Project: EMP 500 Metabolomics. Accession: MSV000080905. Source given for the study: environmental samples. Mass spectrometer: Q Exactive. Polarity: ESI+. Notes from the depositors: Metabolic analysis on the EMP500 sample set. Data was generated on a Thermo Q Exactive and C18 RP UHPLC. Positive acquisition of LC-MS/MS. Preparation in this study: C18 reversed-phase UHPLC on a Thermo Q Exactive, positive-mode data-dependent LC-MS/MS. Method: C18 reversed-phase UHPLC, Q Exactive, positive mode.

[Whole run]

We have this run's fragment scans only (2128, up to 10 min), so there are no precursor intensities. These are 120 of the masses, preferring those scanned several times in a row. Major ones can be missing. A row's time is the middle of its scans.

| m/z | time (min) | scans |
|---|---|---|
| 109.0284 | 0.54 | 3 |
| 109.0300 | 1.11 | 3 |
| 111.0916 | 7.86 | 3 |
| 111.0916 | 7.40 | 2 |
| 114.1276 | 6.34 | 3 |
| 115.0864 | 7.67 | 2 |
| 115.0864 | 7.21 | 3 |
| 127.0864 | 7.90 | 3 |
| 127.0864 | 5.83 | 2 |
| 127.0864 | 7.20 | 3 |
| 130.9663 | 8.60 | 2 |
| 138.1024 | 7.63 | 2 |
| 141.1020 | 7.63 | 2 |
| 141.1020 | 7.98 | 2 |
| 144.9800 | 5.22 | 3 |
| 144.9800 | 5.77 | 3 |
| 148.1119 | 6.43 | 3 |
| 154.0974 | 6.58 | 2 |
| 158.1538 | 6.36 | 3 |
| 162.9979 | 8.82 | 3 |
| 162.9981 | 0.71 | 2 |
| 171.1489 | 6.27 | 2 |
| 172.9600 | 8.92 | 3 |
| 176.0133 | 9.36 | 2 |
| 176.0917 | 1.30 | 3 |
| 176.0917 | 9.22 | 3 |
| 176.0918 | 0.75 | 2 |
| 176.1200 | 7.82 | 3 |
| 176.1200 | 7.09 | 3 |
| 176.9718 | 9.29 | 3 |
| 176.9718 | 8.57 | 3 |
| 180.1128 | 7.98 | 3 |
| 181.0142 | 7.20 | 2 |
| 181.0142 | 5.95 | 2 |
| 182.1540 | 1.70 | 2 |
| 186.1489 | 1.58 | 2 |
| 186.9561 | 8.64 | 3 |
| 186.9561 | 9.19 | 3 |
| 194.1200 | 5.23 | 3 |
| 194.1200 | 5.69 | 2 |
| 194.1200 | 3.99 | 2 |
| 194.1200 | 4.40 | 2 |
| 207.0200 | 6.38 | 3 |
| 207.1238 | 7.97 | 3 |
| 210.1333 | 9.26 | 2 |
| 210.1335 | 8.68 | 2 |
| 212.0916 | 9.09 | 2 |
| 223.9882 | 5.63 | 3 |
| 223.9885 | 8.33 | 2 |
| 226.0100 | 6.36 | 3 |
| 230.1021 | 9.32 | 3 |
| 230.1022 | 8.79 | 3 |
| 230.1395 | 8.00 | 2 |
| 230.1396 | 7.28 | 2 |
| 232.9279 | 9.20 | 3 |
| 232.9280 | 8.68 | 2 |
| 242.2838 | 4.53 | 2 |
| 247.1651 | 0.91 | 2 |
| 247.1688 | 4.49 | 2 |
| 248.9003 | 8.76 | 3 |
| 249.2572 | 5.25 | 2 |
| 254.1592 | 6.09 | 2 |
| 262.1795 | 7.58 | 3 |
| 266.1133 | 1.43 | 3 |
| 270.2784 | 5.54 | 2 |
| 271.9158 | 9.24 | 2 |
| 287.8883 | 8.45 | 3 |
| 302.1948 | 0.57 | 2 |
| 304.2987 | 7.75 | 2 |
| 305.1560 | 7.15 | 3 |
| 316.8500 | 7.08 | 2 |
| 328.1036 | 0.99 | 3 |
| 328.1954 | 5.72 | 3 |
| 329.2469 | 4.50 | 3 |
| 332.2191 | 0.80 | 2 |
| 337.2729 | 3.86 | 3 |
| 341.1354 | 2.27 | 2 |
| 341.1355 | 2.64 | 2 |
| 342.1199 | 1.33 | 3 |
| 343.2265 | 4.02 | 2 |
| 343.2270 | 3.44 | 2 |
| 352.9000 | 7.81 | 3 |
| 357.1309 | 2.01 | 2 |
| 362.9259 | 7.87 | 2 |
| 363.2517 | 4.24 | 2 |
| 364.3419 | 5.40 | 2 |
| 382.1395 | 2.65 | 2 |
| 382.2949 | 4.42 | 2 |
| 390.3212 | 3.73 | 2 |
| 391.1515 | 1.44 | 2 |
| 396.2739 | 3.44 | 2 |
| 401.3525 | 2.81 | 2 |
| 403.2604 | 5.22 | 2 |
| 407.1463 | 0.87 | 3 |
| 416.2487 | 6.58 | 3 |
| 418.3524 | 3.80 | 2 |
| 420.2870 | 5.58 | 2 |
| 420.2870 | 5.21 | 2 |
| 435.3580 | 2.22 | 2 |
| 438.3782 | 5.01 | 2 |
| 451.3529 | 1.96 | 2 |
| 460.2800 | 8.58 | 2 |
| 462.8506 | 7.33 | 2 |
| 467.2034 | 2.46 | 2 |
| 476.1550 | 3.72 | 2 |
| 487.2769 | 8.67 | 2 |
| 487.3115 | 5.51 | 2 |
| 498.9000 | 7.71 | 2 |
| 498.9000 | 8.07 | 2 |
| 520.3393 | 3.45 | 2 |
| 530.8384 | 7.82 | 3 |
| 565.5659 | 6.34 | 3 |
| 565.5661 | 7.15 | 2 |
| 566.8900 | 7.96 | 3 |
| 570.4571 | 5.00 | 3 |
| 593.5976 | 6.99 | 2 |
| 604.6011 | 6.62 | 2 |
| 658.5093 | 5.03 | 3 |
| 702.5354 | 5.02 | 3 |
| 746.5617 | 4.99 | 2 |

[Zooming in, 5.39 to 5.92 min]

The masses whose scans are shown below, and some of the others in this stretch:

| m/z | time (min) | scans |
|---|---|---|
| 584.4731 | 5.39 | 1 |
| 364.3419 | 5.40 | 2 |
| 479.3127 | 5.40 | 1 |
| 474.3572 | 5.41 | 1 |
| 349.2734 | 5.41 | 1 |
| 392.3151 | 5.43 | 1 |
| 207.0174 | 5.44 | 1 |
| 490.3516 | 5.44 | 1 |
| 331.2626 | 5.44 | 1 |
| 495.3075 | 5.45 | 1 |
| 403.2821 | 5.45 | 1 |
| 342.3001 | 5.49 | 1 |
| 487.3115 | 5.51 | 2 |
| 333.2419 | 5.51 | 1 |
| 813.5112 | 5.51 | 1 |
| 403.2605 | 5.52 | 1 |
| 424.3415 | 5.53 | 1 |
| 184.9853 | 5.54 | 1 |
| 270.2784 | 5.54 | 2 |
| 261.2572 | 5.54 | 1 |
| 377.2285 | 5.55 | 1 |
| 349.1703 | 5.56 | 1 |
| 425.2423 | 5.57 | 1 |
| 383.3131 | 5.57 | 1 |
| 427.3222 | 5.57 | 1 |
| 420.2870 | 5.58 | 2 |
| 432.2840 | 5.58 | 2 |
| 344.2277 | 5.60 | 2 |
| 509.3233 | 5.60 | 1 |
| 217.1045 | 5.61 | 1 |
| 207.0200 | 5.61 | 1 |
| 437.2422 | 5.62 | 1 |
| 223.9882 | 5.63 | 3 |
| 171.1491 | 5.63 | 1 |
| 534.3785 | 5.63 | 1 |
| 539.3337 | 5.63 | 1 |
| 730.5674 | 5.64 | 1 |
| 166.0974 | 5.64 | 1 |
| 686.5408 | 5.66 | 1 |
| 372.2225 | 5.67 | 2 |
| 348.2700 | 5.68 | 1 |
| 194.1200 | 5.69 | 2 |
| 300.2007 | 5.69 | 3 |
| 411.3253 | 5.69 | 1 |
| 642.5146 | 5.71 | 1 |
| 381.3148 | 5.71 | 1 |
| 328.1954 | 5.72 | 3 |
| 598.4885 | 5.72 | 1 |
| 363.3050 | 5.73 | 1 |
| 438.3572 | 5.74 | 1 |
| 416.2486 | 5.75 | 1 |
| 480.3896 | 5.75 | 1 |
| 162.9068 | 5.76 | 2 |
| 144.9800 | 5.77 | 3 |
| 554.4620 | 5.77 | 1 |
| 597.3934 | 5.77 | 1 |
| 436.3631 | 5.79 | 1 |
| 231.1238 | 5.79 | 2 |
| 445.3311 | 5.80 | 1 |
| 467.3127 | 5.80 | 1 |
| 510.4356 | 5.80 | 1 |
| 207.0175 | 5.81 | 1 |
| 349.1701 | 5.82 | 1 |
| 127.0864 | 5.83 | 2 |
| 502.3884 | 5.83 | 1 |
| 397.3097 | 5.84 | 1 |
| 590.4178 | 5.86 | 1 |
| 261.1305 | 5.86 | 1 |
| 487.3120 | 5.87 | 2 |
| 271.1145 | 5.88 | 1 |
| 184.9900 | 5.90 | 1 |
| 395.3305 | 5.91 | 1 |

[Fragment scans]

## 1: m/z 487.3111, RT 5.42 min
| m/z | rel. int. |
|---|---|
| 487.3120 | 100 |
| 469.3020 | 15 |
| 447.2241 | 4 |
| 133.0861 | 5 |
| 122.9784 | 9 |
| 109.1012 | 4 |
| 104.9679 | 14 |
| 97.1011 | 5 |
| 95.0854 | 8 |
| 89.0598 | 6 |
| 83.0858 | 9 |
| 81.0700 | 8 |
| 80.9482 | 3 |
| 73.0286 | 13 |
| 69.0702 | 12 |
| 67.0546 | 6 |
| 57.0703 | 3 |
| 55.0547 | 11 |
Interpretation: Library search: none. No confident formula. Neutral losses: H2O to 469.3020. Low-mass fragments fit 133.0861 C6H13O3+, 109.1012 C8H13+, 97.1011 C7H13+, 95.0854 C7H11+, 89.0598 C4H9O2+, 83.0858 C6H11+, 81.0700 C6H9+, 73.0286 C3H5O2+, 69.0702 C5H9+, 67.0546 C5H7+, 57.0703 C4H9+, 55.0547 C4H7+.

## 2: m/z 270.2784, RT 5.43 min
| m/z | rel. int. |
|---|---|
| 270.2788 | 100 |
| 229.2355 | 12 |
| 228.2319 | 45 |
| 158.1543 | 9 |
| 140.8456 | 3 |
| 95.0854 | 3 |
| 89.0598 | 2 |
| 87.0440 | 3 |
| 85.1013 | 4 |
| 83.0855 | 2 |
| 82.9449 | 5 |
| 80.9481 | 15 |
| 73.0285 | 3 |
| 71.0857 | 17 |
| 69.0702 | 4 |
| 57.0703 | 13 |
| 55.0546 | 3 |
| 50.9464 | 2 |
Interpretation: C17H36NO+; most likely C17H35NO as [M+H]+. No structure assigned. Confidence 0.92.
Peak formulas, by exact mass:
- 270.2788 C17H36NO+ precursor
- 228.2319 C14H30NO+ (C3H6 lost)
- 158.1543 C9H20NO+
- 95.0854 C7H11+
- 85.1013 C6H13+
- 83.0855 C6H11+
- 71.0857 C5H11+
- 69.0702 C5H9+
- 57.0703 C4H9+
- 55.0546 C4H7+

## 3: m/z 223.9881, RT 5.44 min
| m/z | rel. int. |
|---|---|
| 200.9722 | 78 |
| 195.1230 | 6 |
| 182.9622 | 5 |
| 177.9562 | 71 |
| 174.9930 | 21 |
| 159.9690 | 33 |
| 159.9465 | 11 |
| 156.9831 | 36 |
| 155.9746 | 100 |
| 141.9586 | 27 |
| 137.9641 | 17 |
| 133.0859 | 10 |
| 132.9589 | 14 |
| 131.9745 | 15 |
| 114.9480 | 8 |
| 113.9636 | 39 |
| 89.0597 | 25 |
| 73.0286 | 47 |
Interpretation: Likely inorganic or metal-containing ion. Confidence 0.80.

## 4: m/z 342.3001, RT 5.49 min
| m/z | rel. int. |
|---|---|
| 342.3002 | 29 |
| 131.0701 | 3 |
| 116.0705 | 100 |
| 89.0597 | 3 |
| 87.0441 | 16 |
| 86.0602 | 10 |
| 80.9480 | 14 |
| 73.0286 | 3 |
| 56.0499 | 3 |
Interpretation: Tentative composition C20H40NO3+. This ion alone may not settle the call. Confidence 0.63.
Peak formulas, by exact mass:
- 342.3002 C20H40NO3+ precursor
- 87.0441 C4H7O2+

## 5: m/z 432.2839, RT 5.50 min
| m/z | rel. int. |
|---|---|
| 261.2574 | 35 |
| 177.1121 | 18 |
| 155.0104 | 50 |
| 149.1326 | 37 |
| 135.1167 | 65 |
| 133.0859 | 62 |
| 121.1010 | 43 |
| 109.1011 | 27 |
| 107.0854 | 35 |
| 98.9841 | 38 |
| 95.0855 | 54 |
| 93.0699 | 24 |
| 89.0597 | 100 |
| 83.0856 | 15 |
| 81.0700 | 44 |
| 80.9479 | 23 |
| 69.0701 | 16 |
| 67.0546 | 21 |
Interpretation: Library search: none. No confident formula. Low-mass fragments fit 149.1326 C11H17+, 135.1167 C10H15+, 133.0859 C6H13O3+, 121.1010 C9H13+, 109.1011 C8H13+, 107.0854 C8H11+, 95.0855 C7H11+, 93.0699 C7H9+, 89.0597 C4H9O2+, 83.0856 C6H11+, 81.0700 C6H9+, 69.0701 C5H9+, 67.0546 C5H7+.

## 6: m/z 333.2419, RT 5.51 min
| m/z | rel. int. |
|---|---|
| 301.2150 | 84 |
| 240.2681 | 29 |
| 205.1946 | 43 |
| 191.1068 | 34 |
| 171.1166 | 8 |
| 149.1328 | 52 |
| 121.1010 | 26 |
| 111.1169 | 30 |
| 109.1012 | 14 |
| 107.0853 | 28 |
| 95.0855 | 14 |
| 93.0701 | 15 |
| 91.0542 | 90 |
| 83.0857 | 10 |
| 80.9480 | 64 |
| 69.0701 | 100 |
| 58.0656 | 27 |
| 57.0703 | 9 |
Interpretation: Composition C21H33O3+; not identified further. This scan alone may not settle the call. Confidence 0.91.
Peak formulas, by exact mass:
- 301.2150 C20H29O2+ (CH4O lost)
- 205.1946 C15H25+
- 191.1068 C12H15O2+
- 171.1166 C13H15+
- 149.1328 C11H17+
- 121.1010 C9H13+
- 111.1169 C8H15+
- 109.1012 C8H13+
- 107.0853 C8H11+
- 95.0855 C7H11+
- 93.0701 C7H9+
- 91.0542 C7H7+
- 83.0857 C6H11+
- 69.0701 C5H9+
- 57.0703 C4H9+

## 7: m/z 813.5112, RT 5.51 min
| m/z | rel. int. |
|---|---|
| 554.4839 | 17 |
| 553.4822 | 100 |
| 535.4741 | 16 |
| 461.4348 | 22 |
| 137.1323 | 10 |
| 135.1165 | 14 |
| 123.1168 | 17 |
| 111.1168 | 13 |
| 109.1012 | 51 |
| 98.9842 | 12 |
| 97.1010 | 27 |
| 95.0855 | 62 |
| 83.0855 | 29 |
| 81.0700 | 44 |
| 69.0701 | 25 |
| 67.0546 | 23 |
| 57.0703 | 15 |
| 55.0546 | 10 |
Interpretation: Tentative composition C45H74NaO11+. Confidence 0.80.
Structure candidates for C45H74O11 [M+Na]+, most likely first:
- CCCCCCCCCCCCC=CCCC(OC(C)=O)C(CCC(OC(C)=O)C1CCC(CCCCCC(CC2=CC(C)OC2=O)OC(C)=O)O1)OC(C)=O (0.07)
- oligomycin A, CCC1C=CC=CCC(C)C(O)C(C)(O)C(=O)C(C)C(O)C(C)C(=O)C(C)C(O)C(C)C=CC(=O)OC2C(C)C(CC1)OC1(CCC(C)C(CC(C)O)O1)C2C (0.04)
- CCCCCCCCCCCCC=CCCC(OC(C)=O)C1CCC(C(CCC(CCCCCC(CC2=CC(C)OC2=O)OC(C)=O)OC(C)=O)OC(C)=O)O1 (0.03)
- none of these (0.86)
Peak formulas, by exact mass:
- 535.4741 C34H63O4+
- 137.1323 C10H17+
- 135.1165 C10H15+
- 123.1168 C9H15+
- 111.1168 C8H15+
- 109.1012 C8H13+
- 97.1010 C7H13+
- 95.0855 C7H11+
- 83.0855 C6H11+
- 81.0700 C6H9+
- 69.0701 C5H9+
- 67.0546 C5H7+
- 57.0703 C4H9+
- 55.0546 C4H7+

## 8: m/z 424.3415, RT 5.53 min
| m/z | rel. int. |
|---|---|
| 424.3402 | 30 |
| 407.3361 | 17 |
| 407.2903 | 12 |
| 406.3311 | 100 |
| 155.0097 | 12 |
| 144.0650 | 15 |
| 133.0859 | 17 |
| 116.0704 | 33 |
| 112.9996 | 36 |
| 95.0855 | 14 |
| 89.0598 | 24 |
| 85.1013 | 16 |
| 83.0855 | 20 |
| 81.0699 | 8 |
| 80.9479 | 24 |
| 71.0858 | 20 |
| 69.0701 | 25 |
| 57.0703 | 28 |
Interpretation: Composition C25H46NO4+; not identified further. Confidence 0.95.
Peak formulas, by exact mass:
- 424.3402 C25H46NO4+ precursor
- 406.3311 C25H44NO3+ (H2O lost)
- 144.0650 C6H10NO3+
- 116.0704 C5H10NO2+
- 95.0855 C7H11+
- 85.1013 C6H13+
- 83.0855 C6H11+
- 81.0699 C6H9+
- 71.0858 C5H11+
- 69.0701 C5H9+
- 57.0703 C4H9+

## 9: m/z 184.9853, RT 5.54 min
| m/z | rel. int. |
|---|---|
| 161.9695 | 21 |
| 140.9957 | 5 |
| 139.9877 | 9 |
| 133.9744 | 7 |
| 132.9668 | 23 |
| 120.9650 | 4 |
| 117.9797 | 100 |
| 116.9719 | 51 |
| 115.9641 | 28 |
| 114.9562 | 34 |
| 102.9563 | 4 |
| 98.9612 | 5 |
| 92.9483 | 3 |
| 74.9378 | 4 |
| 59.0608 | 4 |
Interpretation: Likely inorganic or metal-containing ion. Confidence 0.80.

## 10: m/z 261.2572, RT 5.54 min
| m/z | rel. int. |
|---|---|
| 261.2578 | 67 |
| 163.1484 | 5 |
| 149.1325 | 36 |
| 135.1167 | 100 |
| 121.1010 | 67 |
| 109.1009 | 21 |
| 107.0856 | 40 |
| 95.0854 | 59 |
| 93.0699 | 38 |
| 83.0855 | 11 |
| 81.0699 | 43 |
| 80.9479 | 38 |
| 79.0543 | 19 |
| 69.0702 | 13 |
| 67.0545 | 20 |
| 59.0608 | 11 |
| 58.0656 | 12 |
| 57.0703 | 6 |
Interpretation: Composition C19H33+; not identified further. Confidence 1.00.
Peak formulas, by exact mass:
- 261.2578 C19H33+ precursor
- 163.1484 C12H19+ (C7H14 lost)
- 149.1325 C11H17+
- 135.1167 C10H15+
- 121.1010 C9H13+
- 109.1009 C8H13+
- 107.0856 C8H11+
- 95.0854 C7H11+
- 93.0699 C7H9+
- 83.0855 C6H11+
- 81.0699 C6H9+
- 79.0543 C6H7+
- 69.0702 C5H9+
- 67.0545 C5H7+
- 57.0703 C4H9+

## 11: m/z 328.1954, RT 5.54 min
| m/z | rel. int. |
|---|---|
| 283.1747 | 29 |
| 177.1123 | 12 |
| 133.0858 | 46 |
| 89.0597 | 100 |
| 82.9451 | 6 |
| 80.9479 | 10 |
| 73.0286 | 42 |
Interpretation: [M+NH4]+ of C13H26O8, probably O=COCCOCCOCCOCCOCCOCCO. Confidence 0.75.
Structure candidates for C13H26O8 [M+NH4]+, most likely first:
- O=COCCOCCOCCOCCOCCOCCO (0.75)
- none of these (0.25)
Peak formulas, by exact mass:
- 283.1747 C12H27O7+ (CH3NO lost)
- 177.1123 C8H17O4+
- 133.0858 C6H13O3+
- 89.0597 C4H9O2+
- 73.0286 C3H5O2+

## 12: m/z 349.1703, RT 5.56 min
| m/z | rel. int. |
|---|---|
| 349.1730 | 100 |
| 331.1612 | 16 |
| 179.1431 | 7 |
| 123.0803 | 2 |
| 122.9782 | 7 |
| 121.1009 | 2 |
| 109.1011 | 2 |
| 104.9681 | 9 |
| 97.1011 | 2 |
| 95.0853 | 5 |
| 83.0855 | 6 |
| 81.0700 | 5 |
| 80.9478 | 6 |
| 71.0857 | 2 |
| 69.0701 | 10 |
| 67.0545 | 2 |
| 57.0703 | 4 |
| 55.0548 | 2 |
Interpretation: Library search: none. No confident formula. Neutral losses: H2O to 331.1612. Low-mass fragments fit 123.0803 C8H11O+, 121.1009 C9H13+, 109.1011 C8H13+, 97.1011 C7H13+, 95.0853 C7H11+, 83.0855 C6H11+, 81.0700 C6H9+, 71.0857 C5H11+, 69.0701 C5H9+, 67.0545 C5H7+, 57.0703 C4H9+, 55.0548 C4H7+.

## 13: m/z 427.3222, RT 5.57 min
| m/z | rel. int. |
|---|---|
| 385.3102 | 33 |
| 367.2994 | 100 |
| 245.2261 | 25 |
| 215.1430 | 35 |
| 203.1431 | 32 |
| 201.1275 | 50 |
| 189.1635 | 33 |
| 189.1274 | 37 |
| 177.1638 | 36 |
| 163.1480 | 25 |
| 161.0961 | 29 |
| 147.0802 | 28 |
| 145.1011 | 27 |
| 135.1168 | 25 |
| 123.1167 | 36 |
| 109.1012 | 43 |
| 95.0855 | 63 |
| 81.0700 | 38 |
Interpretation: Composition C28H43O3+; not identified further. Confidence 0.99.
Peak formulas, by exact mass:
- 385.3102 C26H41O2+ (C2H2O lost)
- 367.2994 C26H39O+ (C2H4O2 lost)
- 245.2261 C18H29+
- 215.1430 C15H19O+
- 203.1431 C14H19O+
- 201.1275 C14H17O+
- 189.1635 C14H21+
- 189.1274 C13H17O+
- 177.1638 C13H21+
- 163.1480 C12H19+
- 161.0961 C11H13O+
- 147.0802 C10H11O+
- 145.1011 C11H13+
- 135.1168 C10H15+
- 123.1167 C9H15+
- 109.1012 C8H13+
- 95.0855 C7H11+
- 81.0700 C6H9+

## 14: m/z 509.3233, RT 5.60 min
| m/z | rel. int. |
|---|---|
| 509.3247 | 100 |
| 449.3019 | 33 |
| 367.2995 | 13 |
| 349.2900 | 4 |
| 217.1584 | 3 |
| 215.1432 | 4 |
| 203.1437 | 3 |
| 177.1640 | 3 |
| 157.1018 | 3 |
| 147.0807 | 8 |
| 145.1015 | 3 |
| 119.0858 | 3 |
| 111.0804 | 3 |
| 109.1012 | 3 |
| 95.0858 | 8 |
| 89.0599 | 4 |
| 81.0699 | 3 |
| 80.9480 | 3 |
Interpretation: C30H46NaO5+; most likely C30H46O5 as [M+Na]+. No structure assigned. Confidence 0.95.
Peak formulas, by exact mass:
- 509.3247 C30H46NaO5+ precursor
- 449.3019 C28H42NaO3+ (C2H4O2 lost)
- 367.2995 C26H39O+
- 349.2900 C26H37+
- 217.1584 C15H21O+
- 215.1432 C15H19O+
- 203.1437 C14H19O+
- 177.1640 C13H21+
- 157.1018 C12H13+
- 147.0807 C10H11O+
- 145.1015 C11H13+
- 119.0858 C9H11+
- 111.0804 C7H11O+
- 109.1012 C8H13+
- 95.0858 C7H11+
- 81.0699 C6H9+

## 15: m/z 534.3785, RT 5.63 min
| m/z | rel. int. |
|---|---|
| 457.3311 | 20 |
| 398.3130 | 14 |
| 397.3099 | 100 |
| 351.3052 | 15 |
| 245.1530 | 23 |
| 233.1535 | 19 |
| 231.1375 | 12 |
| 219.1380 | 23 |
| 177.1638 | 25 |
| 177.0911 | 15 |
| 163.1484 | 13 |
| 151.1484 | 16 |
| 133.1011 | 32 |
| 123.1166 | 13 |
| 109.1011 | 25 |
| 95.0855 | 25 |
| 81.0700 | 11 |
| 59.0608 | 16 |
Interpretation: Composition C31H52NO6+; not identified further. Confidence 1.00. Class: Prenol lipids.
Peak formulas, by exact mass:
- 457.3311 C29H45O4+ (C2H7NO2 lost)
- 397.3099 C27H41O2+
- 351.3052 C26H39+
- 245.1530 C16H21O2+
- 233.1535 C15H21O2+
- 231.1375 C15H19O2+
- 219.1380 C14H19O2+
- 177.1638 C13H21+
- 177.0911 C11H13O2+
- 163.1484 C12H19+
- 151.1484 C11H19+
- 133.1011 C10H13+
- 123.1166 C9H15+
- 109.1011 C8H13+
- 95.0855 C7H11+
- 81.0700 C6H9+

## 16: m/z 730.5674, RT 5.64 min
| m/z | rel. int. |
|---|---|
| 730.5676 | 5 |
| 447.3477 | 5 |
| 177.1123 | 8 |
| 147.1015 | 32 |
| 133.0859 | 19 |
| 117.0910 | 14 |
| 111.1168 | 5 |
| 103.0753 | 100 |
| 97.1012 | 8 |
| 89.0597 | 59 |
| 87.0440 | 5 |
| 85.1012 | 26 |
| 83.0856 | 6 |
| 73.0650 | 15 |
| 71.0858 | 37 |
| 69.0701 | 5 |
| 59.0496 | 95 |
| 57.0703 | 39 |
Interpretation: C37H80NO12+; most likely C37H76O12 as [M+NH4]+. No structure assigned. Confidence 0.91. Class: Organooxygen compounds.
Structure candidates for C37H76O12 [M+NH4]+, most likely first:
- CCCCCCCCCCCCCCOCCOCCOCCOCCOCCOCCOCCOCCOCCOCCOCCOC (in silico) (0.19)
- CCCCCCCCCCCCCCCOCCOCCOCCOCCOCCOCCOCCOCCOCCOCCOCCO (0.05)
- none of these (0.76)
Peak formulas, by exact mass:
- 730.5676 C37H80NO12+ precursor
- 177.1123 C8H17O4+
- 147.1015 C7H15O3+
- 133.0859 C6H13O3+
- 117.0910 C6H13O2+
- 111.1168 C8H15+
- 103.0753 C5H11O2+
- 97.1012 C7H13+
- 89.0597 C4H9O2+
- 87.0440 C4H7O2+
- 85.1012 C6H13+
- 83.0856 C6H11+
- 73.0650 C4H9O+
- 71.0858 C5H11+
- 69.0701 C5H9+
- 59.0496 C3H7O+
- 57.0703 C4H9+

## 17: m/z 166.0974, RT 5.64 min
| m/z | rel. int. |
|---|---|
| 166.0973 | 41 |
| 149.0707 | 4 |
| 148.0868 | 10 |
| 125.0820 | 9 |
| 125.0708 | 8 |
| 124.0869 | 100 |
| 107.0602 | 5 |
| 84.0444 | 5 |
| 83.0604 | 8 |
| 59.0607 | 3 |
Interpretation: Composition C8H12N3O+; not identified further. Confidence 0.99.
Peak formulas, by exact mass:
- 166.0973 C8H12N3O+ precursor
- 149.0707 C8H9N2O+ (NH3 lost)
- 148.0868 C8H10N3+ (H2O lost)
- 125.0708 C6H9N2O+ (C2H3N lost)
- 124.0869 C6H10N3+ (C2H2O lost)
- 107.0602 C6H7N2+ (C2H5NO lost)
- 84.0444 C4H6NO+ (C4H6N2 lost)
- 83.0604 C4H7N2+ (C4H5NO lost)

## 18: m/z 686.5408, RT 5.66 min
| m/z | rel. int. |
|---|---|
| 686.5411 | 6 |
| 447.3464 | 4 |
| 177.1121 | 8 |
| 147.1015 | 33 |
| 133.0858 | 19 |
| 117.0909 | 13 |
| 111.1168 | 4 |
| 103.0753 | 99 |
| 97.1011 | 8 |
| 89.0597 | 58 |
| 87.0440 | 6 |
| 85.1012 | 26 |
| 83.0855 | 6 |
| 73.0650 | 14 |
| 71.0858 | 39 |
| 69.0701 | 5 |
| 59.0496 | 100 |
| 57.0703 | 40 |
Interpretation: C35H76NO11+; most likely C35H72O11 as [M+NH4]+. No structure assigned. Confidence 0.99. Class: Organooxygen compounds.
Structure candidates for C35H72O11 [M+NH4]+, most likely first:
- CCCCCCCCCCCCCCOCCOCCOCCOCCOCCOCCOCCOCCOCCOCCOC (in silico) (0.19)
- CCCCCCCCCCCCCCCOCCOCCOCCOCCOCCOCCOCCOCCOCCOCCO (0.05)
- none of these (0.76)
Peak formulas, by exact mass:
- 686.5411 C35H76NO11+ precursor
- 177.1121 C8H17O4+
- 147.1015 C7H15O3+
- 133.0858 C6H13O3+
- 117.0909 C6H13O2+
- 111.1168 C8H15+
- 103.0753 C5H11O2+
- 97.1011 C7H13+
- 89.0597 C4H9O2+
- 87.0440 C4H7O2+
- 85.1012 C6H13+
- 83.0855 C6H11+
- 73.0650 C4H9O+
- 71.0858 C5H11+
- 69.0701 C5H9+
- 59.0496 C3H7O+
- 57.0703 C4H9+

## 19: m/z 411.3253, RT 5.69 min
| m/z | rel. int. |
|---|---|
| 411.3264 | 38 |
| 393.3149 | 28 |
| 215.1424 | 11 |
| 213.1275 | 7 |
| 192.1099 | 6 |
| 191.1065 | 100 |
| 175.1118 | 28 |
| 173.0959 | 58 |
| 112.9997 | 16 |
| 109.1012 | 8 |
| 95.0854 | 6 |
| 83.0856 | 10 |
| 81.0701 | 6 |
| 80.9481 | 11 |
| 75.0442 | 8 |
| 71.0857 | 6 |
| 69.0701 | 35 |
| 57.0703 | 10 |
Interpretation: C28H43O2+; most likely C28H42O2 as [M+H]+. No structure assigned. Confidence 0.87. Class: Steroids and steroid derivatives.
Structure candidates, most likely first:
- CC(C)C(C)C=CC(C)C1CCC2C3=C(CCC21C)C1(C)CCC(O)CC1=CC3=O as [M+H]+ (0.44)
- Ergosterol peroxide, CC(C)C(C)C=CC(C)C1CCC2C1(C)CCC1C23C=CC2(CC(O)CCC12C)OO3 as [M+H-H2O]+ (0.04)
- none of these (0.52)
Peak formulas, by exact mass:
- 411.3264 C28H43O2+ precursor
- 393.3149 C28H41O+ (H2O lost)
- 215.1424 C15H19O+
- 213.1275 C15H17O+
- 191.1065 C12H15O2+
- 175.1118 C12H15O+
- 173.0959 C12H13O+
- 109.1012 C8H13+
- 95.0854 C7H11+
- 83.0856 C6H11+
- 81.0701 C6H9+
- 75.0442 C3H7O2+
- 71.0857 C5H11+
- 69.0701 C5H9+
- 57.0703 C4H9+

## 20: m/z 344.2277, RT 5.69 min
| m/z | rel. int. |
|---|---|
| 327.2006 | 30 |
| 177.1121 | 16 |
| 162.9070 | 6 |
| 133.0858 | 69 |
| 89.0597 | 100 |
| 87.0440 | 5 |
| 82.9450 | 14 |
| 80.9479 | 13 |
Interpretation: heptaethylene glycol, OCCOCCOCCOCCOCCOCCOCCO; C14H30O8, [M+NH4]+. No standard was run. Confidence 0.95. Class: Organooxygen compounds.
Structure candidates for C14H30O8 [M+NH4]+, most likely first:
- heptaethylene glycol, OCCOCCOCCOCCOCCOCCOCCO (0.95)
- none of these (0.05)
Peak formulas, by exact mass:
- 327.2006 C14H31O8+ (NH3 lost)
- 177.1121 C8H17O4+
- 133.0858 C6H13O3+
- 89.0597 C4H9O2+
- 87.0440 C4H7O2+

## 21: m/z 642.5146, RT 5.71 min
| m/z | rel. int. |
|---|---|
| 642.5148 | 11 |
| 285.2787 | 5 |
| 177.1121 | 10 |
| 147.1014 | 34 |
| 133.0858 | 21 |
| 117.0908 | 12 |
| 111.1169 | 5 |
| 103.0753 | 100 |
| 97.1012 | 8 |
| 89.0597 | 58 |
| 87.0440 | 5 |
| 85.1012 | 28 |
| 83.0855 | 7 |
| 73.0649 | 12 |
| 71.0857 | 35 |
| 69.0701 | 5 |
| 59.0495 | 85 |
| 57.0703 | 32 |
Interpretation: C33H72NO10+; most likely C33H68O10 as [M+NH4]+. No structure assigned. Confidence 0.94. Class: Organooxygen compounds.
Structure candidates for C33H68O10 [M+NH4]+, most likely first:
- CCCCCCCCCCCCCCOCCOCCOCCOCCOCCOCCOCCOCCOCCOC (in silico) (0.22)
- none of these (0.78)
Peak formulas, by exact mass:
- 642.5148 C33H72NO10+ precursor
- 285.2787 C18H37O2+
- 177.1121 C8H17O4+
- 147.1014 C7H15O3+
- 133.0858 C6H13O3+
- 117.0908 C6H13O2+
- 111.1169 C8H15+
- 103.0753 C5H11O2+
- 97.1012 C7H13+
- 89.0597 C4H9O2+
- 87.0440 C4H7O2+
- 85.1012 C6H13+
- 83.0855 C6H11+
- 73.0649 C4H9O+
- 71.0857 C5H11+
- 69.0701 C5H9+
- 59.0495 C3H7O+
- 57.0703 C4H9+

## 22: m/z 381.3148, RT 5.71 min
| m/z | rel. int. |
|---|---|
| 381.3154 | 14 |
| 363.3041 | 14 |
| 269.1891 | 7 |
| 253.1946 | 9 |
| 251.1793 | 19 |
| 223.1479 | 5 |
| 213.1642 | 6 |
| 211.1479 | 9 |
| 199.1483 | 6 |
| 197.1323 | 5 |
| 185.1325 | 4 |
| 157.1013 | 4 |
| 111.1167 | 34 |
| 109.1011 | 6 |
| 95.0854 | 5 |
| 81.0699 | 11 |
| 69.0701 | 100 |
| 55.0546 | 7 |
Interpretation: Composition C27H41O+; not identified further. Confidence 1.00.
Peak formulas, by exact mass:
- 381.3154 C27H41O+ precursor
- 363.3041 C27H39+ (H2O lost)
- 269.1891 C19H25O+
- 253.1946 C19H25+
- 251.1793 C19H23+
- 223.1479 C17H19+
- 213.1642 C16H21+
- 211.1479 C16H19+
- 199.1483 C15H19+
- 197.1323 C15H17+
- 185.1325 C14H17+
- 157.1013 C12H13+
- 111.1167 C8H15+
- 109.1011 C8H13+
- 95.0854 C7H11+
- 81.0699 C6H9+
- 69.0701 C5H9+
- 55.0546 C4H7+

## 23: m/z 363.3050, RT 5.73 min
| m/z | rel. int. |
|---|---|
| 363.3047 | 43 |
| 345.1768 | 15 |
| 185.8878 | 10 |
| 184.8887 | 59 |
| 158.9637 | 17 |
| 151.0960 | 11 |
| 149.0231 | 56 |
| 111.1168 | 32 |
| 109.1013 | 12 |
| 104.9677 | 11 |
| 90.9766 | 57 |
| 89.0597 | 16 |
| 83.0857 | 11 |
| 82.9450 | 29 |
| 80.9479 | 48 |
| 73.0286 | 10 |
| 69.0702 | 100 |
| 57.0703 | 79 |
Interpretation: Composition C27H39+; not identified further. This scan alone may not settle the call.

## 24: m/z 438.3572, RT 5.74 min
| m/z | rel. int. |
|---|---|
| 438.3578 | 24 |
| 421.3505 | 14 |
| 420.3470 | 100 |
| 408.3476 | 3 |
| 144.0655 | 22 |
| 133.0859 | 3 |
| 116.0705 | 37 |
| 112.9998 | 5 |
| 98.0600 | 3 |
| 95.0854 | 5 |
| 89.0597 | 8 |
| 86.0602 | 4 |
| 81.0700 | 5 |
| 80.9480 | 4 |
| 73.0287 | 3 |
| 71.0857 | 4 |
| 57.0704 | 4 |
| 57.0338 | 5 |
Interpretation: Composition C26H48NO4+; not identified further. Confidence 0.99.
Peak formulas, by exact mass:
- 438.3578 C26H48NO4+ precursor
- 420.3470 C26H46NO3+ (H2O lost)
- 144.0655 C6H10NO3+
- 116.0705 C5H10NO2+
- 95.0854 C7H11+
- 81.0700 C6H9+
- 71.0857 C5H11+
- 57.0338 C3H5O+

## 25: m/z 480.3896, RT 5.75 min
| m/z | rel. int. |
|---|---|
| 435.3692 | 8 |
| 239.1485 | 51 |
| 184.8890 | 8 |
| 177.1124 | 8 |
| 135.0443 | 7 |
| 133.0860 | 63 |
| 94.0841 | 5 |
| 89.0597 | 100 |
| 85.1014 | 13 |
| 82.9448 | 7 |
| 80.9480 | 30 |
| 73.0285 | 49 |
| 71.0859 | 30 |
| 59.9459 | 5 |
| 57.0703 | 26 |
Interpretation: C25H54NO7+; most likely C25H50O7 as [M+NH4]+. No structure assigned. Confidence 0.94. Class: Carboxylic acids and derivatives.
Structure candidates for C25H50O7 [M+NH4]+, most likely first:
- CCCCCCCCCCCCCCOCCOCCOCCOCCOCCOC=O (in silico) (0.11)
- CCCCCCCCCCCCCOCCOCCOCCOCCOCCOC(C)=O (0.05)
- none of these (0.84)
Peak formulas, by exact mass:
- 435.3692 C24H51O6+ (CH3NO lost)
- 239.1485 C10H23O6+
- 135.0443 C8H7O2+
- 85.1014 C6H13+
- 73.0285 C3H5O2+
- 71.0859 C5H11+
- 57.0703 C4H9+

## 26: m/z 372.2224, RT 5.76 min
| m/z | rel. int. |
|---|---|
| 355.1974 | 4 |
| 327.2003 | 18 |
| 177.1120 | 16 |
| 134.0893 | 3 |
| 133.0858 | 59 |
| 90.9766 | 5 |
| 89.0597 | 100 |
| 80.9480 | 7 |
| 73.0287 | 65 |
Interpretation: C15H34NO9+; most likely C15H30O9 as [M+NH4]+. No structure assigned. Confidence 0.99. Class: Carboxylic acids and derivatives.
Structure candidates for C15H30O9 [M+NH4]+, most likely first:
- O=COCCOCCOCCOCCOCCOCCOCCO (in silico) (0.22)
- O=C(O)CCOCCOCCOCCOCCOCCOCCO (0.05)
- none of these (0.73)
Peak formulas, by exact mass:
- 355.1974 C15H31O9+ (NH3 lost)
- 327.2003 C14H31O8+ (CH3NO lost)
- 177.1120 C8H17O4+
- 133.0858 C6H13O3+
- 89.0597 C4H9O2+
- 73.0287 C3H5O2+

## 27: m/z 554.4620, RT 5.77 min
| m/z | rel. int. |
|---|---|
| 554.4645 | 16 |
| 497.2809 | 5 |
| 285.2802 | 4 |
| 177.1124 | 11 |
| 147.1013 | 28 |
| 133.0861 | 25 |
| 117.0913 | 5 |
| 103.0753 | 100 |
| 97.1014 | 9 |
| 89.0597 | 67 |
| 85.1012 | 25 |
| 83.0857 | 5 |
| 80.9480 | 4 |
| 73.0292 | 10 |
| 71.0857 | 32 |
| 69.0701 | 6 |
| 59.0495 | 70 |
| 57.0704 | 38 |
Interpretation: C29H64NO8+; most likely C29H60O8 as [M+NH4]+. No structure assigned. Confidence 0.99. Class: Organooxygen compounds.
Structure candidates for C29H60O8 [M+NH4]+, most likely first:
- CCCCCCCCCCCCCCOCCOCCOCCOCCOCCOCCOCCOC (in silico) (0.19)
- CCCCCCCCCCCCCCOCC(C)OCCOCCOCCOCCOCCOCCO (0.04)
- none of these (0.77)
Peak formulas, by exact mass:
- 554.4645 C29H64NO8+ precursor
- 147.1013 C7H15O3+
- 117.0913 C6H13O2+
- 103.0753 C5H11O2+
- 97.1014 C7H13+
- 85.1012 C6H13+
- 83.0857 C6H11+
- 73.0292 C3H5O2+
- 71.0857 C5H11+
- 69.0701 C5H9+
- 59.0495 C3H7O+
- 57.0704 C4H9+

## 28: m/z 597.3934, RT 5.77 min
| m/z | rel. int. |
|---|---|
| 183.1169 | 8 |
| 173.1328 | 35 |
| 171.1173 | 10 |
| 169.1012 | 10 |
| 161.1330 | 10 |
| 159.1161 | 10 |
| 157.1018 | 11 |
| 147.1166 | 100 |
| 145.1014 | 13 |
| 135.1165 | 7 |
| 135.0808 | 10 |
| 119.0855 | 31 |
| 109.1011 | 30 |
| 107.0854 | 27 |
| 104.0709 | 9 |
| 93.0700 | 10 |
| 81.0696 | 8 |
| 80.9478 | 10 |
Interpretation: Composition C40H53O4+; not identified further. Confidence 1.00. Class: Prenol lipids.
Peak formulas, by exact mass:
- 183.1169 C14H15+
- 173.1328 C13H17+
- 171.1173 C13H15+
- 169.1012 C13H13+
- 161.1330 C12H17+
- 159.1161 C12H15+
- 157.1018 C12H13+
- 147.1166 C11H15+
- 145.1014 C11H13+
- 135.1165 C10H15+
- 135.0808 C9H11O+
- 119.0855 C9H11+
- 109.1011 C8H13+
- 107.0854 C8H11+
- 93.0700 C7H9+
- 81.0696 C6H9+

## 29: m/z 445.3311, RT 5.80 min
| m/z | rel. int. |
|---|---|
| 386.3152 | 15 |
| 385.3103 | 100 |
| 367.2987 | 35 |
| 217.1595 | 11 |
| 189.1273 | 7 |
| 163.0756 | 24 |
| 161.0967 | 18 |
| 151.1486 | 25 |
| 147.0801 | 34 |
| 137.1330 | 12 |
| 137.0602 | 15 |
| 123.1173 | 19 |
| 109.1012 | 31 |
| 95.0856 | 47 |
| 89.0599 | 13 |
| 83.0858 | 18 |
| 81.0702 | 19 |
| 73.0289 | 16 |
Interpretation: Composition C28H45O4+; not identified further. Confidence 1.00.
Peak formulas, by exact mass:
- 385.3103 C26H41O2+ (C2H4O2 lost)
- 367.2987 C26H39O+ (C2H6O3 lost)
- 217.1595 C15H21O+
- 189.1273 C13H17O+
- 163.0756 C10H11O2+
- 161.0967 C11H13O+
- 151.1486 C11H19+
- 147.0801 C10H11O+
- 137.1330 C10H17+
- 137.0602 C8H9O2+
- 123.1173 C9H15+
- 109.1012 C8H13+
- 95.0856 C7H11+
- 83.0858 C6H11+
- 81.0702 C6H9+
- 73.0289 C3H5O2+

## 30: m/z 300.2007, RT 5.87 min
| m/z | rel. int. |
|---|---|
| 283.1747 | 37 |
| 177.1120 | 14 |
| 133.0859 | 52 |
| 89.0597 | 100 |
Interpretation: Hexaethylene glycol, OCCOCCOCCOCCOCCOCCO; C12H26O7, [M+NH4]+. No standard was run. Confidence 0.94. Class: Organooxygen compounds.
Structure candidates for C12H26O7 [M+NH4]+, most likely first:
- Hexaethylene glycol, OCCOCCOCCOCCOCCOCCO (0.94)
- none of these (0.06)
Peak formulas, by exact mass:
- 283.1747 C12H27O7+ (NH3 lost)
- 133.0859 C6H13O3+
- 89.0597 C4H9O2+

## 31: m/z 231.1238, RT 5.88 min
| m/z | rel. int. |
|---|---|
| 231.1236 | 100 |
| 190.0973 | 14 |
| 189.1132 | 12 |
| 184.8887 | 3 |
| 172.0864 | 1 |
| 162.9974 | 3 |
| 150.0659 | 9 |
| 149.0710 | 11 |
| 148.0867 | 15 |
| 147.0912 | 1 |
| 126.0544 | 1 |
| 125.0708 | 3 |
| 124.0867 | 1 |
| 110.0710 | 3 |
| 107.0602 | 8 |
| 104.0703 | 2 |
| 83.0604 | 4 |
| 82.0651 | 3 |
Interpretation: Composition C12H15N4O+; not identified further. Confidence 0.99.
Peak formulas, by exact mass:
- 231.1236 C12H15N4O+ precursor
- 190.0973 C10H12N3O+ (C2H3N lost)
- 189.1132 C10H13N4+ (C2H2O lost)
- 172.0864 C10H10N3+ (C2H5NO lost)
- 150.0659 C7H8N3O+ (C5H7N lost)
- 149.0710 C8H9N2O+ (C4H6N2 lost)
- 148.0867 C8H10N3+ (C4H5NO lost)
- 147.0912 C9H11N2+ (C3H4N2O lost)
- 125.0708 C6H9N2O+
- 124.0867 C6H10N3+
- 110.0710 C5H8N3+
- 107.0602 C6H7N2+
- 83.0604 C4H7N2+
- 82.0651 C5H8N+

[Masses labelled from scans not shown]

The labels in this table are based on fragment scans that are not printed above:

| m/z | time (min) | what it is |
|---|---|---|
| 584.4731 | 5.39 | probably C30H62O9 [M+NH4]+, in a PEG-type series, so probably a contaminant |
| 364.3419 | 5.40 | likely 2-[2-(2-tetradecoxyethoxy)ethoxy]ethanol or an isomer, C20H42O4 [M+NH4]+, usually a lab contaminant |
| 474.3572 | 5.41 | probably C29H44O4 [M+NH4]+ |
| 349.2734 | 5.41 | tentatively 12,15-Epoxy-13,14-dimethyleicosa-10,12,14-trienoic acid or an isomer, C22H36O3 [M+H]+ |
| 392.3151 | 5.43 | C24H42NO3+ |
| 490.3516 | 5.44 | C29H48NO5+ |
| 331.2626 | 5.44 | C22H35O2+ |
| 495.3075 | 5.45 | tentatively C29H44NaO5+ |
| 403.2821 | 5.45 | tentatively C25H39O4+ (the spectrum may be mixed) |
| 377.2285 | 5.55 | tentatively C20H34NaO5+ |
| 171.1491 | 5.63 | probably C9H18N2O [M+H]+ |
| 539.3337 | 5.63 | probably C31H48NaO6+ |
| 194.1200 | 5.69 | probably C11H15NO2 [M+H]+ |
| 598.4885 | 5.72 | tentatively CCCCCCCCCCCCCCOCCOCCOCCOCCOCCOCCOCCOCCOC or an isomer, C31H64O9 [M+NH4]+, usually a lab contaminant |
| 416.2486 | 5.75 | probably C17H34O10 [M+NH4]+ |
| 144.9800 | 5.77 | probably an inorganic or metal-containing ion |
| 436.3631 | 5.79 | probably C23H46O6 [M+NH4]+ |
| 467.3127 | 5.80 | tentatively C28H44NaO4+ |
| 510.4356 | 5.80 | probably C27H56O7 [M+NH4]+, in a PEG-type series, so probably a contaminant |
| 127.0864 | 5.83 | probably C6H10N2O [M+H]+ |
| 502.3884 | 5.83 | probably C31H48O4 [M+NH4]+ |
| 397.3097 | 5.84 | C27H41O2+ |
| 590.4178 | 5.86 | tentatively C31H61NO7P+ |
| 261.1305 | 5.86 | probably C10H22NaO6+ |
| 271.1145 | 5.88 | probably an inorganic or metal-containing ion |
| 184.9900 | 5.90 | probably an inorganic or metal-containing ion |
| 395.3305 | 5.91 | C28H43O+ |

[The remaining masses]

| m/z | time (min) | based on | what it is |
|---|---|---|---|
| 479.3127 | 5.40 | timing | probably [M+Na]+ of the molecule that gives 474.3572 (C29H44O4) |
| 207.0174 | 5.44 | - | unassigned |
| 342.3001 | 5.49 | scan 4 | tentatively C20H40NO3+ |
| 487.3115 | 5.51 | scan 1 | unassigned |
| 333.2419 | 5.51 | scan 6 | probably C21H33O3+ |
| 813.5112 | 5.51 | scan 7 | tentatively C45H74NaO11+ |
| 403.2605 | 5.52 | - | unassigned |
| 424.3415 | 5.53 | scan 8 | C25H46NO4+ |
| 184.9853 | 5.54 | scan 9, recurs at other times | probably an inorganic or metal-containing ion (perhaps background, or a peak's tail) |
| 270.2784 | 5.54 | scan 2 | probably C17H35NO [M+H]+ |
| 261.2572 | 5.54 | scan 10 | C19H33+ |
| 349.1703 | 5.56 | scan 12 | unassigned |
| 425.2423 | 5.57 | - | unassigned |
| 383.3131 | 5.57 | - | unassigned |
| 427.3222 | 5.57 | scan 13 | C28H43O3+ |
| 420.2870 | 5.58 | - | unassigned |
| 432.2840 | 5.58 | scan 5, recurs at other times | unassigned (perhaps background, or a peak's tail) |
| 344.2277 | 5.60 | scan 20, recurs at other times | heptaethylene glycol, C14H30O8 [M+NH4]+, usually a lab contaminant (perhaps background, or a peak's tail) |
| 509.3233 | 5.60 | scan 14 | probably C30H46O5 [M+Na]+ |
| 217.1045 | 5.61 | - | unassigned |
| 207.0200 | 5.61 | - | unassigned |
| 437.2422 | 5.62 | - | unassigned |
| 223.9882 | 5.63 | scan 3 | probably an inorganic or metal-containing ion |
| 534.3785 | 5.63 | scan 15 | C31H52NO6+ |
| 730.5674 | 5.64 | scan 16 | probably C37H76O12 [M+NH4]+, in a PEG-type series, so probably a contaminant |
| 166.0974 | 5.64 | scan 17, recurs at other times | C8H12N3O+ (perhaps background, or a peak's tail) |
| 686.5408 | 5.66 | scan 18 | probably C35H72O11 [M+NH4]+, in a PEG-type series, so probably a contaminant |
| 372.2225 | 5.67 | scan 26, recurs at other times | probably C15H30O9 [M+NH4]+ (perhaps background, or a peak's tail) |
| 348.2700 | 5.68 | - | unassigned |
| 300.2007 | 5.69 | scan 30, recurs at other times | Hexaethylene glycol, C12H26O7 [M+NH4]+, usually a lab contaminant (perhaps background, or a peak's tail) |
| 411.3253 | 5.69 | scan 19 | probably C28H42O2 [M+H]+ |
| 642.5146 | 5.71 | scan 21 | probably C33H68O10 [M+NH4]+, in a PEG-type series, so probably a contaminant |
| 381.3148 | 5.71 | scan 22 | C27H41O+ |
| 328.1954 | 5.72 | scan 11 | likely O=COCCOCCOCCOCCOCCOCCO, C13H26O8 [M+NH4]+, usually a lab contaminant |
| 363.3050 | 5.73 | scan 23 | probably C27H39+ |
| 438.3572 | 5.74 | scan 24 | C26H48NO4+ |
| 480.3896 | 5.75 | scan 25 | probably C25H50O7 [M+NH4]+ |
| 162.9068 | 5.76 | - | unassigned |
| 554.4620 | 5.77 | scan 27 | probably C29H60O8 [M+NH4]+, in a PEG-type series, so probably a contaminant |
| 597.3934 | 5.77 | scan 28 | C40H53O4+ |
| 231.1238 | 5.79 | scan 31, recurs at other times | C12H15N4O+ (perhaps background, or a peak's tail) |
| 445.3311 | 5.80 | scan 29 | C28H45O4+ |
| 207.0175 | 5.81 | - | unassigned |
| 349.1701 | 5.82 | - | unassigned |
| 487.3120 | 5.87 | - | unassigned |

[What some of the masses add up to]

- At 5.41 min, 2 masses probably come from one molecule, C29H44O4: 474.3572 [M+NH4]+ and 479.3127 [M+Na]+.